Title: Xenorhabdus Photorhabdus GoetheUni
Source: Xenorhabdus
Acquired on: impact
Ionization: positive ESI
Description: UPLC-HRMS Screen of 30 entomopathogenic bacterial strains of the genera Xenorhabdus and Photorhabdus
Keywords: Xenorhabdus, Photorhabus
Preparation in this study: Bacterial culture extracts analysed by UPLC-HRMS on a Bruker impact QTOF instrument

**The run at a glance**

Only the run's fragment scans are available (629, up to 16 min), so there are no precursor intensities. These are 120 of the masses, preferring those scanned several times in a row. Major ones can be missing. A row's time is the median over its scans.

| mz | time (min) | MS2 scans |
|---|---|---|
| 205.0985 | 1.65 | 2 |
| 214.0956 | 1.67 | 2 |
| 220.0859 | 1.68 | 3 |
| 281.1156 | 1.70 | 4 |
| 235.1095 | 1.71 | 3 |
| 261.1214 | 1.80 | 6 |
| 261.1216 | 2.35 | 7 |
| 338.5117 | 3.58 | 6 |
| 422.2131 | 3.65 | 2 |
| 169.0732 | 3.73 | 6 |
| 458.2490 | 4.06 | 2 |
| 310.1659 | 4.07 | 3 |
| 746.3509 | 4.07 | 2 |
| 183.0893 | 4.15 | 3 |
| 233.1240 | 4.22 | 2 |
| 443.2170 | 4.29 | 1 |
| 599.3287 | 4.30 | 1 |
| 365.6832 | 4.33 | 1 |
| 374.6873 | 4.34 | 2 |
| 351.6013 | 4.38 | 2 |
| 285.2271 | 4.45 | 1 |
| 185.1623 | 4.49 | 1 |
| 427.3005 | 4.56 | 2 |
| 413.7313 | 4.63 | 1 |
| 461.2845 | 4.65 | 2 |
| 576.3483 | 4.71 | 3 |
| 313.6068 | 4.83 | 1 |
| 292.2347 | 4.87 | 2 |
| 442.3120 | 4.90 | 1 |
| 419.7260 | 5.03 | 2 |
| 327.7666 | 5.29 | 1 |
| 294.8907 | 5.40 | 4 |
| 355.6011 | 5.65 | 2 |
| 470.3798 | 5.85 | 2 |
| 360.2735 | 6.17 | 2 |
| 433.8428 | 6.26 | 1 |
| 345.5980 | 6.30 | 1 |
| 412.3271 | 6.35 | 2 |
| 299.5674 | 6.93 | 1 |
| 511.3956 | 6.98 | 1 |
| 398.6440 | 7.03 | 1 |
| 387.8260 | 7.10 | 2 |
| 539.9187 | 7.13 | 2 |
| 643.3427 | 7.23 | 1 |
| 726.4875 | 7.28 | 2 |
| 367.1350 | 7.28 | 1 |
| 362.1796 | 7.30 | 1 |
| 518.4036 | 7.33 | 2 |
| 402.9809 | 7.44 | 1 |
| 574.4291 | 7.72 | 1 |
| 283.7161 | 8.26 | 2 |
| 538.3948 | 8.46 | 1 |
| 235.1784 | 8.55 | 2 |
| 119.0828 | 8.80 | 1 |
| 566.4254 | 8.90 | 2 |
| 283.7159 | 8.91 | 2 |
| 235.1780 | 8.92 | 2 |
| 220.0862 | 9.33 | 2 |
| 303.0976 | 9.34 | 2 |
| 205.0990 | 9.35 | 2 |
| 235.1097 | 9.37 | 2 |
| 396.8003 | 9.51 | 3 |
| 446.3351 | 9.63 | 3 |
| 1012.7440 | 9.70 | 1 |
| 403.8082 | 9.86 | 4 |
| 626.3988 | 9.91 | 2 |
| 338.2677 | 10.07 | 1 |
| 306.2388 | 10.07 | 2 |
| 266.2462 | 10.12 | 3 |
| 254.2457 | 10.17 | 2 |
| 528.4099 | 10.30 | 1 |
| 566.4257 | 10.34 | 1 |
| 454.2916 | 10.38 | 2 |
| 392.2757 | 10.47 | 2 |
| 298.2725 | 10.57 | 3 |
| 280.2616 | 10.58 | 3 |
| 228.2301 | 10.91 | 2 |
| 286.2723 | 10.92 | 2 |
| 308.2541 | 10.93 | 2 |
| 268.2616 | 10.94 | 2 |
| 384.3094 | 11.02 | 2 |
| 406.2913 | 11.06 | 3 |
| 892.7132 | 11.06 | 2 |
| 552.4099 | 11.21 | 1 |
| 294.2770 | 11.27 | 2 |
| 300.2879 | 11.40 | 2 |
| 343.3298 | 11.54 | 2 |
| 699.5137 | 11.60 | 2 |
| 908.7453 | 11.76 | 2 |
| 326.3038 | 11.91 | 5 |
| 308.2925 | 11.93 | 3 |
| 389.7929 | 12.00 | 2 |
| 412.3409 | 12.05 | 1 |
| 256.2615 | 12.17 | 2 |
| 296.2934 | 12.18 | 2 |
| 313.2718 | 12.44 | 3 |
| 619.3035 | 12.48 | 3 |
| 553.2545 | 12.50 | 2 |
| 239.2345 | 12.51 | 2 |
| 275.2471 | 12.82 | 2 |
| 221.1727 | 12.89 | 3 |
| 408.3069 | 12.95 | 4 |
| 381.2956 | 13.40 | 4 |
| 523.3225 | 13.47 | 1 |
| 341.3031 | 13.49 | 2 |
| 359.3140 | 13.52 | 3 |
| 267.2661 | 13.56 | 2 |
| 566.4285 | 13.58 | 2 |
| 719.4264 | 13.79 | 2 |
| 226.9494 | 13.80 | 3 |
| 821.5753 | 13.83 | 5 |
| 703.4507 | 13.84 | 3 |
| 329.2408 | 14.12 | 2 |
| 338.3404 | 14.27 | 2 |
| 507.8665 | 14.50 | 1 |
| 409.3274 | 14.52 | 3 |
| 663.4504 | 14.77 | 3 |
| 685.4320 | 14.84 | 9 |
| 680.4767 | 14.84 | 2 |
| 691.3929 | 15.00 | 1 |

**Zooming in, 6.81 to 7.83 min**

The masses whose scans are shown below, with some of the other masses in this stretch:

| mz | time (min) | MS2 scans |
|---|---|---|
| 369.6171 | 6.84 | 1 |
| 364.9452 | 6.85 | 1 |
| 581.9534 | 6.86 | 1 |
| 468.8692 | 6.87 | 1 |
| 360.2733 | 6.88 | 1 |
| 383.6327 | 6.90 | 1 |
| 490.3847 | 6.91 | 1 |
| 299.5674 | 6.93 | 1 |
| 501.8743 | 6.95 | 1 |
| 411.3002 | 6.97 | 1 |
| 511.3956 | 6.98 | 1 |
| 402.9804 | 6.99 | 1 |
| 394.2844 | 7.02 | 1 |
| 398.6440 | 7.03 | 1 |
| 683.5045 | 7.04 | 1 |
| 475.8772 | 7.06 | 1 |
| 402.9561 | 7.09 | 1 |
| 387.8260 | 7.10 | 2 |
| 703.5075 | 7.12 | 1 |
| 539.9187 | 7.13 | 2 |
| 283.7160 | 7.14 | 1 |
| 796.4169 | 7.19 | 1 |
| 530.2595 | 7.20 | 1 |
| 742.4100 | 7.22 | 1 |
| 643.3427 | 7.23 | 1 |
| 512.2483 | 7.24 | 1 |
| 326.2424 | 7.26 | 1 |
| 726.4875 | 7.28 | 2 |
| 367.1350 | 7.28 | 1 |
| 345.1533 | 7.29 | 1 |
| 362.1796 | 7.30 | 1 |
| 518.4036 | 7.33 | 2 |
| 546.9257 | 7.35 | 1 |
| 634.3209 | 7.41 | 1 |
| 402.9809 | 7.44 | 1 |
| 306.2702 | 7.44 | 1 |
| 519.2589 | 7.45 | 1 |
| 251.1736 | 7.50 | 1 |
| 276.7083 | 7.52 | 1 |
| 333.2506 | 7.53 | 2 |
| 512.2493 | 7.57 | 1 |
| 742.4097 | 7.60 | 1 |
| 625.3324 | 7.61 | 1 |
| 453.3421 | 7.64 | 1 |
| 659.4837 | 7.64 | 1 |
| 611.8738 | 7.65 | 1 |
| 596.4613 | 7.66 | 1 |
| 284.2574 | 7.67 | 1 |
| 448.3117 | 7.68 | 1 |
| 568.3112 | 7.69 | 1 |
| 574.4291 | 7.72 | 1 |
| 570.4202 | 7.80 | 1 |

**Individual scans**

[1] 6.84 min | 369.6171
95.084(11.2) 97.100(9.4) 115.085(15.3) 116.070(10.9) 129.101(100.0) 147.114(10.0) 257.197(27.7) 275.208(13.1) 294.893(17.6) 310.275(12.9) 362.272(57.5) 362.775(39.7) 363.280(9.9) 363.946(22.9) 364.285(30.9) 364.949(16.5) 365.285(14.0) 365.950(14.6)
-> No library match. Formula: undetermined. Fragments with one fitting formula: 116.070 C5H10NO2+, 115.085 C5H11N2O+, 97.100 C7H13+.

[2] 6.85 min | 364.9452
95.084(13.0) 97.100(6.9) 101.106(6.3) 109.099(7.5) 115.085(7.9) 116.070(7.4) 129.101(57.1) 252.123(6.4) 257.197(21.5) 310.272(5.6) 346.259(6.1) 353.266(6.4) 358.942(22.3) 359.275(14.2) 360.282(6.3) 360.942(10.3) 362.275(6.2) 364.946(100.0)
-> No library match. Formula: undetermined. Fragments with one fitting formula: 116.070 C5H10NO2+, 115.085 C5H11N2O+, 101.106 C5H13N2+, 97.100 C7H13+.

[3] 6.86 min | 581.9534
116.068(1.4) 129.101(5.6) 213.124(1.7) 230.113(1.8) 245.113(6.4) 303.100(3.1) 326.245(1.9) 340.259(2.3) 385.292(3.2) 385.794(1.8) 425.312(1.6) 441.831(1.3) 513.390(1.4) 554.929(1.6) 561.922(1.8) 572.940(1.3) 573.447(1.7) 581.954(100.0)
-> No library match. Formula: undetermined. Fragments with one fitting formula: 116.068 C5H10NO2+.

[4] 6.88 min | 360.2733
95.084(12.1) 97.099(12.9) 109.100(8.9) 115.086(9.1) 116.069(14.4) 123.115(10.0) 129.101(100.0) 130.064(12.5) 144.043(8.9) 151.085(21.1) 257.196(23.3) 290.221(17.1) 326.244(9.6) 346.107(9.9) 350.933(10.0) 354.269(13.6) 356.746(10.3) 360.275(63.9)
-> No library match. Formula candidates: C20H34N5O+ 0.09. Fragments with one fitting formula: 116.069 C5H10NO2+, 115.086 C5H11N2O+, 97.099 C7H13+.

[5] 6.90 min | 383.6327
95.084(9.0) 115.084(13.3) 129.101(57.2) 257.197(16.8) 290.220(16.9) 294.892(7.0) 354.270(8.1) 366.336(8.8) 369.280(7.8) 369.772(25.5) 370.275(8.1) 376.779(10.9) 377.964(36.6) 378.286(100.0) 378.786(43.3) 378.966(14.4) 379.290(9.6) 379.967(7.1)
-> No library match. Formula: undetermined. Fragments with one fitting formula: 115.084 C5H11N2O+.

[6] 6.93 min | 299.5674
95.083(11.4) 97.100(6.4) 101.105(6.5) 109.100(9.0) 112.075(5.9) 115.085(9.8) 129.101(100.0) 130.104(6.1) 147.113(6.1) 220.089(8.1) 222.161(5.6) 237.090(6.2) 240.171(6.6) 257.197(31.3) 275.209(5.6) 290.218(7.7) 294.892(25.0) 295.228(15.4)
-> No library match. Formula: undetermined. Fragments with one fitting formula: 97.100 C7H13+.

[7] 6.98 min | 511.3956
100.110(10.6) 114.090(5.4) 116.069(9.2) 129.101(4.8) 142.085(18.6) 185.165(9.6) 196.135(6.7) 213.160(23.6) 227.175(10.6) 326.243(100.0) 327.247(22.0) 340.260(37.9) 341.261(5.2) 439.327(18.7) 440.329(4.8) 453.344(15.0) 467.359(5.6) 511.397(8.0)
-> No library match. Formula: undetermined. Fragments with one fitting formula: 116.069 C5H10NO2+, 100.110 C6H14N+.

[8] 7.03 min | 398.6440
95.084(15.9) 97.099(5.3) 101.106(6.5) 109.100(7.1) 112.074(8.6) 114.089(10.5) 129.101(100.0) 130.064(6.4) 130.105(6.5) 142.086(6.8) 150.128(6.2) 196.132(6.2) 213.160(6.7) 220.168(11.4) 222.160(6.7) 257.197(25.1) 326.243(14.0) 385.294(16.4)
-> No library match. Formula: undetermined. Fragments with one fitting formula: 101.106 C5H13N2+, 97.099 C7H13+.

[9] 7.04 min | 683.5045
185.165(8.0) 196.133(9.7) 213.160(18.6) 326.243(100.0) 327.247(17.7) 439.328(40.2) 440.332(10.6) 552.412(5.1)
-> Fragments: 439.328 C23H43N4O4+, 196.133 C11H18NO2+, 185.165 C10H21N2O+. Ion C35H67N6O7+, likely [M+H]+ of C35H66N6O7; structure open. Likely class: Carboxylic acids and derivatives.
Structure candidates for C35H66N6O7 [M+H]+, most likely first:
- CNC(C(=O)NC(C(=O)N(C)C(C(=O)N(C)C(C(=O)N(C)C(C(=O)N(C)C(C(=O)O)C(C)C)C(C)C)C(C)C)C(C)C)C(C)C)C(C)C (in silico): 19%
- something else: 81%

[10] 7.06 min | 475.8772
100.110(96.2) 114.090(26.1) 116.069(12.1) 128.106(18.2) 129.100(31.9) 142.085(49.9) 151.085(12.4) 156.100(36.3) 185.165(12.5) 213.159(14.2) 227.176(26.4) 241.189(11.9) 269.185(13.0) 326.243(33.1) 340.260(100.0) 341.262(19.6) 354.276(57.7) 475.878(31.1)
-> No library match. Formula: undetermined. Fragments with one fitting formula: 116.069 C5H10NO2+, 100.110 C6H14N+.

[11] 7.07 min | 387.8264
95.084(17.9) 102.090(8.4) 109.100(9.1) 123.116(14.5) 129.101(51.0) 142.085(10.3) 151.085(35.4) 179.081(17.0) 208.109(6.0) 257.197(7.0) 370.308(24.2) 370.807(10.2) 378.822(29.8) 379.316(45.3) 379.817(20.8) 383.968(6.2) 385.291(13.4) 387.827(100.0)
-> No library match. Formula: undetermined.

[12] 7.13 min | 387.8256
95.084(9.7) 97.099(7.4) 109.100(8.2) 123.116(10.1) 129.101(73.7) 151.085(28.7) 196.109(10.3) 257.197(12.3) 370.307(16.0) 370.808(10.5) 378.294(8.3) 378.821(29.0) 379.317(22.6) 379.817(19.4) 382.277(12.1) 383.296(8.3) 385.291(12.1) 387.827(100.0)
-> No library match. Formula: undetermined. Fragments with one fitting formula: 97.099 C7H13+.

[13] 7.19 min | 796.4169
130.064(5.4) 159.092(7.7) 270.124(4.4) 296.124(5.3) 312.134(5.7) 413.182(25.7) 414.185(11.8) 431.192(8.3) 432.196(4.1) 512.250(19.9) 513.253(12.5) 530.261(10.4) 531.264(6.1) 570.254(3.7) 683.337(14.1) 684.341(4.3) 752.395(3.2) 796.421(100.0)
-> Ion C38H59N7NaO10+, likely [M+Na]+ of C38H59N7O10; structure open. This ion alone may not settle the call.

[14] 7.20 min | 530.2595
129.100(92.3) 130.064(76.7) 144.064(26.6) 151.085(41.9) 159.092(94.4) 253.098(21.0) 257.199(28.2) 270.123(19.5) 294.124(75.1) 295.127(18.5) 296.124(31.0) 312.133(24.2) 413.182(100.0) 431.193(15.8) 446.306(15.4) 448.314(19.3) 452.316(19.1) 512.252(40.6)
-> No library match. Formula candidates: C29H35F3N3O3+ 0.16.

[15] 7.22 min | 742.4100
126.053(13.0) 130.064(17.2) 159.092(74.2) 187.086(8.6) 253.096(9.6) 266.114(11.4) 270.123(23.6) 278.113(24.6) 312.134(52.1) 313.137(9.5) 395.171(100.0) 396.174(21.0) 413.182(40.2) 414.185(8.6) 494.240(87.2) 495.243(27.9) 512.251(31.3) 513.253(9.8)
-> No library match. Formula: undetermined.

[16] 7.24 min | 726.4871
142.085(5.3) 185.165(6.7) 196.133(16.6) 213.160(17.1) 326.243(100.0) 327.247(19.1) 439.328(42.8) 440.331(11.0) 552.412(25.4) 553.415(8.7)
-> Peaks explained: 196.133 C11H18NO2+, 185.165 C10H21N2O+, 142.085 C7H12NO2+. Ion C39H64N7O6+, likely [M+H]+ of C39H63N7O6; structure open.
Structure candidates for C39H63N7O6 [M+H]+, most likely first:
- CNC(C(=O)NC(C(=O)N(C)C(C(=O)N(C)C(C(=O)N(C)C(C(=O)NCC(=O)c1c[nH]c2ccccc12)C(C)C)C(C)C)C(C)C)C(C)C)C(C)C (in silico): 15%
- CC(C)C(N)C(=O)N(C)C(C(=O)N(C)C(C(=O)N(C)C(C(=O)N(C)C(C(=O)NCC(=O)c1c[nH]c2ccccc12)C(C)C)C(C)C)C(C)C)C(C)C (in silico): 3%
- something else: 82%

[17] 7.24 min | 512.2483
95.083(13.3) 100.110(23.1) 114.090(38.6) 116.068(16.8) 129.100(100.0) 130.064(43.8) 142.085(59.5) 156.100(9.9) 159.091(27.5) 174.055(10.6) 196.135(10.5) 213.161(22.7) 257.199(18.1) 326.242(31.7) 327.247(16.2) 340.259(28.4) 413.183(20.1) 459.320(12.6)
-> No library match. Formula: undetermined. Fragments with one fitting formula: 116.068 C5H10NO2+, 100.110 C6H14N+.

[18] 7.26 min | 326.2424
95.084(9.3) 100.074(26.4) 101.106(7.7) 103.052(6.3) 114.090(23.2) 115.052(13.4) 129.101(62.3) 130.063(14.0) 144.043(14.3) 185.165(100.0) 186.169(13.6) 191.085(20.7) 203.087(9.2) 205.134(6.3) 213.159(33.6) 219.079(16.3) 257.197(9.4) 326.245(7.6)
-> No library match. Formula candidates: C17H32N3O3+ 0.36. Fragments with one fitting formula: 101.106 C5H13N2+.

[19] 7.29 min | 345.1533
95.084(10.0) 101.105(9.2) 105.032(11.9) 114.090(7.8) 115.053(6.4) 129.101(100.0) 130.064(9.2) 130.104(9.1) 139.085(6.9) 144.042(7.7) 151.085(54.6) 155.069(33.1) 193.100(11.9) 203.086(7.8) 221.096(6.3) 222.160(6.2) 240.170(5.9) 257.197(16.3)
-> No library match. Formula candidates: C17H21N4O4+ 0.19. Fragments with one fitting formula: 101.105 C5H13N2+.

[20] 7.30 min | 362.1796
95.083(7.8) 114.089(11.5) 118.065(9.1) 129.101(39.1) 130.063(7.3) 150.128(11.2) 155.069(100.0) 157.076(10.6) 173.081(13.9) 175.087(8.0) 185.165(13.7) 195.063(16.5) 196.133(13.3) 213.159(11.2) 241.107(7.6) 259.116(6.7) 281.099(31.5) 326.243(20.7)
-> [M+NH4]+ of C16H24O8; best candidate, uncertain: CC1CC(=O)OC(C)CC(=O)OC(C)CC(=O)OC(C)CC(=O)O1. This ion alone may not settle the call.

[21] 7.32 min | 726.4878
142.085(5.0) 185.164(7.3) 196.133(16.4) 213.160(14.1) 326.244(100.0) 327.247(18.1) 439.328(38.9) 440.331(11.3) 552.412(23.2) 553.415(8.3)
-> Fragment formulas: 196.133 C11H18NO2+, 185.164 C10H21N2O+. Ion C39H64N7O6+, likely [M+H]+ of C39H63N7O6; structure open.
Structure candidates for C39H63N7O6 [M+H]+, most likely first:
- CNC(C(=O)NC(C(=O)N(C)C(C(=O)N(C)C(C(=O)N(C)C(C(=O)NCC(=O)c1c[nH]c2ccccc12)C(C)C)C(C)C)C(C)C)C(C)C)C(C)C (in silico): 15%
- CC(C)C(N)C(=O)N(C)C(C(=O)N(C)C(C(=O)N(C)C(C(=O)N(C)C(C(=O)NCC(=O)c1c[nH]c2ccccc12)C(C)C)C(C)C)C(C)C)C(C)C (in silico): 3%
- something else: 82%

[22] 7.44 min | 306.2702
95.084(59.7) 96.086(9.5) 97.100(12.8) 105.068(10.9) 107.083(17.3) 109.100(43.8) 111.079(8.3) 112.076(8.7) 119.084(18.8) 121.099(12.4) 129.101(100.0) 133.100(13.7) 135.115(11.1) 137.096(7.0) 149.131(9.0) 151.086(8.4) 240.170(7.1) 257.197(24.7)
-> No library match. Formula: undetermined. Fragments with one fitting formula: 97.100 C7H13+.

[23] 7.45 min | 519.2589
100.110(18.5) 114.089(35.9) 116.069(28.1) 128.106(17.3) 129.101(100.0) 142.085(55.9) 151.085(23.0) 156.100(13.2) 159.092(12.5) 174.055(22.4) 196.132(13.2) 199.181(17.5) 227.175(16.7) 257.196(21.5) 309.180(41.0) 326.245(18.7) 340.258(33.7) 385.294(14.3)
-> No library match. Formula: undetermined. Fragments with one fitting formula: 116.069 C5H10NO2+, 100.110 C6H14N+.

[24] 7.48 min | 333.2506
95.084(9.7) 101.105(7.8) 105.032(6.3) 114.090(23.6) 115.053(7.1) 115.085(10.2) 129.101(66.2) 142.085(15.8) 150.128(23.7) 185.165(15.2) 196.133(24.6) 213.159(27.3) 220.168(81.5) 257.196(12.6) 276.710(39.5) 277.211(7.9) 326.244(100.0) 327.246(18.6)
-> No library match. Formula: undetermined. Fragments with one fitting formula: 115.085 C5H11N2O+, 101.105 C5H13N2+.

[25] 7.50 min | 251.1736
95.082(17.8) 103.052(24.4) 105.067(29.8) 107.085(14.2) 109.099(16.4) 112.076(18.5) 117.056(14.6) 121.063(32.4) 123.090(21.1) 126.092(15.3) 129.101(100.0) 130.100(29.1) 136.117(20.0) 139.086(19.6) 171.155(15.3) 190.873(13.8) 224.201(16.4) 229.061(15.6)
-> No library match. Formula candidates: C14H23N2O2+ 0.23. Fragments with one fitting formula: 112.076 C6H10NO+, 107.085 C8H11+.

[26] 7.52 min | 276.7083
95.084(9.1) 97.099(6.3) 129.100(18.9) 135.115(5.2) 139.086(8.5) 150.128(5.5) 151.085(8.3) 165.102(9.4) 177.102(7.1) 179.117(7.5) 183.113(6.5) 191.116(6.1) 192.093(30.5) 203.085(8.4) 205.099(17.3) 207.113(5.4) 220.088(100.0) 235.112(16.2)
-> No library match. Formula: undetermined.

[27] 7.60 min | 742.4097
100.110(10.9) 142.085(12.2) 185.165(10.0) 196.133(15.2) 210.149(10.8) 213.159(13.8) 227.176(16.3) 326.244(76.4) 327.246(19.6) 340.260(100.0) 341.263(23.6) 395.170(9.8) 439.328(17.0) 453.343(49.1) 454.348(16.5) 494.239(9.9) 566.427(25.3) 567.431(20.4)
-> Ion C37H56N7O9+, likely [M+H]+ of C37H55N7O9; structure open. Likely class: Peptidomimetics. A better scan would help confirm this.

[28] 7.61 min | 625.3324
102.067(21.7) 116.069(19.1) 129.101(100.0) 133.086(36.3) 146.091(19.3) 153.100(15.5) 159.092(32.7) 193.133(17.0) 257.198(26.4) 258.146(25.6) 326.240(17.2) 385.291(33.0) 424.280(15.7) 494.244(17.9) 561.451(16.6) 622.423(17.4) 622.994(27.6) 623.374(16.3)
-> Tentative composition C32H50KN4O6+. This ion alone may not settle the call.

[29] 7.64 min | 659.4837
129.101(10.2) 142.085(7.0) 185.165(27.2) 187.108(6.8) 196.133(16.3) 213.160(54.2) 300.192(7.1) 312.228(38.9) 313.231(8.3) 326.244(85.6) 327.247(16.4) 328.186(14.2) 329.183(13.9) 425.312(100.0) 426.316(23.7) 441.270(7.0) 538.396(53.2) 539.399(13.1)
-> Assigned product ions: 196.133 C11H18NO2+, 185.165 C10H21N2O+. Ion C36H63N6O5+, likely [M+H]+ of C36H62N6O5; structure open. Likely class: Carboxylic acids and derivatives.
Structure candidates for C36H62N6O5 [M+H]+, most likely first:
- Rhabdopeptide N, CNC(C(=O)NC(C(=O)N(C)C(C(=O)NC(C(=O)N(C)C(C(=O)NCCc1ccccc1)C(C)C)C(C)C)C(C)C)C(C)C)C(C)C: 18%
- CC(C)C(N)C(=O)N(C)C(C(=O)NC(C(=O)N(C)C(C(=O)N(C)C(C(=O)NCCc1ccccc1)C(C)C)C(C)C)C(C)C)C(C)C (in silico): 12%
- Rhabdopeptide L, CNC(C(=O)NC(C(=O)NC(C(=O)N(C)C(C(=O)N(C)C(C(=O)NCCc1ccccc1)C(C)C)C(C)C)C(C)C)C(C)C)C(C)C: 7%
- Rhabdopeptide M, CNC(C(=O)NC(C(=O)N(C)C(C(=O)N(C)C(C(=O)NC(C(=O)NCCc1ccccc1)C(C)C)C(C)C)C(C)C)C(C)C)C(C)C: 3%
- something else: 60%

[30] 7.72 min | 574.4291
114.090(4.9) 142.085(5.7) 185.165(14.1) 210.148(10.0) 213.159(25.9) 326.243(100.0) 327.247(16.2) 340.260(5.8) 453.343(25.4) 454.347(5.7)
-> Peaks explained: 210.148 C12H20NO2+, 185.165 C10H21N2O+. Ion C32H56N5O4+, likely [M+H]+ of C32H55N5O4; structure open. Likely class: Carboxylic acids and derivatives.
Structure candidates for C32H55N5O4 [M+H]+, most likely first:
- CNC(C(=O)NC(C(=O)N(C)C(C(=O)N(C)C(CC(C)C)C(=O)NCCc1ccccc1)C(C)C)C(C)C)C(C)C (in silico): 11%
- Rhabdopeptide 1, CNC(CC(C)C)C(=O)N(C)C(C(=O)NC(C(=O)N(C)C(C(=O)NCCc1ccccc1)C(C)C)C(C)C)C(C)C: 10%
- CCC(C)C(C(=O)NCCc1ccccc1)N(C)C(=O)C(C(C)C)N(C)C(=O)C(NC(=O)C(NC)C(C)C)C(C)C (in silico): 4%
- CNC(CC(C)C)C(=O)NC(C(=O)N(C)C(C(=O)N(C)C(C(=O)NCCc1ccccc1)C(C)C)C(C)C)C(C)C: 3%
- something else: 72%

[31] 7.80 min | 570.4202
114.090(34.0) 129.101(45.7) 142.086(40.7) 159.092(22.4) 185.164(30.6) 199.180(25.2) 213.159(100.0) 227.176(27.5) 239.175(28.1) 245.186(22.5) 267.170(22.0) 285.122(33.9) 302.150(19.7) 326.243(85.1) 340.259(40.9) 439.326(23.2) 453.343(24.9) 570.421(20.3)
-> Assigned ions: 340.259 C18H34N3O3+, 326.243 C17H32N3O3+, 213.159 C11H21N2O2+. Ion C29H56N5O6+, likely [M+H]+ of C29H55N5O6; structure open. Likely class: Carboxylic acids and derivatives.

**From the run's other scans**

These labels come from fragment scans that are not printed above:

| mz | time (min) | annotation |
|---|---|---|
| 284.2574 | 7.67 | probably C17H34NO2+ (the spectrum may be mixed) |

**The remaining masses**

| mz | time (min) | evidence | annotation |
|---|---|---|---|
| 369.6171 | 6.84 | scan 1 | unknown |
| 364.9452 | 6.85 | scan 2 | unknown |
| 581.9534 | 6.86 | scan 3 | unknown |
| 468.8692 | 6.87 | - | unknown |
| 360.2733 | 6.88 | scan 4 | unknown |
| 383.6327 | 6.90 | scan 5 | unknown |
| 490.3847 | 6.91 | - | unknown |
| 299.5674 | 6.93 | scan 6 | unknown |
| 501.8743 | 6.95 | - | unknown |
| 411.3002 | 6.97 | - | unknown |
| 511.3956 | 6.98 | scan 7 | unknown |
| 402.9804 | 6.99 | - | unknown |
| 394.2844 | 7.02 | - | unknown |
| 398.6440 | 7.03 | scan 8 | unknown |
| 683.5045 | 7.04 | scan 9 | probably C35H66N6O7 [M+H]+ |
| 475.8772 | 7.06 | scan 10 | unknown |
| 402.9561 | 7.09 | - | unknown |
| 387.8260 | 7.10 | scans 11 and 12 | unknown |
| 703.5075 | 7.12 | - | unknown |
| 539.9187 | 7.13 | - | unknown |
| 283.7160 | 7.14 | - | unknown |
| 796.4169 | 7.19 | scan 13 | probably C38H59N7O10 [M+Na]+ |
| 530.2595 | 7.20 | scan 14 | unknown |
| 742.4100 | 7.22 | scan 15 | unknown |
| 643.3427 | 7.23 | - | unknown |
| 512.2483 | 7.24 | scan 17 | unknown |
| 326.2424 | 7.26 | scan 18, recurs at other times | unknown (perhaps background, or a peak's tail) |
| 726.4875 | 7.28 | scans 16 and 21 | probably C39H63N7O6 [M+H]+ |
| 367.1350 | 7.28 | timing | probably [M+Na]+ of the molecule that gives 362.1796 (tentatively CC1CC(=O)OC(C)CC(=O)OC(C)CC(=O)OC(C)CC(=O)O1) |
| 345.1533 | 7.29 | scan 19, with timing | probably [M+H]+ of the molecule that gives 362.1796 (tentatively CC1CC(=O)OC(C)CC(=O)OC(C)CC(=O)OC(C)CC(=O)O1) |
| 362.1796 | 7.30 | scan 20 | tentatively CC1CC(=O)OC(C)CC(=O)OC(C)CC(=O)OC(C)CC(=O)O1, C16H24O8 [M+NH4]+ |
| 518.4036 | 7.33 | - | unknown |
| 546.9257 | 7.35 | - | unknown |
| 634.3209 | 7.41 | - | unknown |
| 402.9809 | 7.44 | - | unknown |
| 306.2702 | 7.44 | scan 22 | unknown |
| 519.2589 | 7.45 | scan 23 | unknown |
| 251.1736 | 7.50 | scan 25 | unknown |
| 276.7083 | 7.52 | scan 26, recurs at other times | unknown (perhaps background, or a peak's tail) |
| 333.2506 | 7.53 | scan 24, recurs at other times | unknown (perhaps background, or a peak's tail) |
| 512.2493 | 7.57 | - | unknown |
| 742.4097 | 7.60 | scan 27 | probably C37H55N7O9 [M+H]+ |
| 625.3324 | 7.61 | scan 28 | tentatively C32H50KN4O6+ |
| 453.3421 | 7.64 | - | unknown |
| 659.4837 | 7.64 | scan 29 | probably C36H62N6O5 [M+H]+ |
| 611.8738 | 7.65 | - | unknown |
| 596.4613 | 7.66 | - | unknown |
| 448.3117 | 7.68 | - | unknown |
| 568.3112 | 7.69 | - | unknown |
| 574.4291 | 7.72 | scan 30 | probably C32H55N5O4 [M+H]+ |
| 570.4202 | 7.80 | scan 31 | probably C29H55N5O6 [M+H]+ |

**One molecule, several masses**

- At 7.30 min, 3 masses probably come from one molecule, tentatively CC1CC(=O)OC(C)CC(=O)OC(C)CC(=O)OC(C)CC(=O)O1 (C16H24O8): 362.1796 [M+NH4]+, 345.1533 [M+H]+ and 367.1350 [M+Na]+.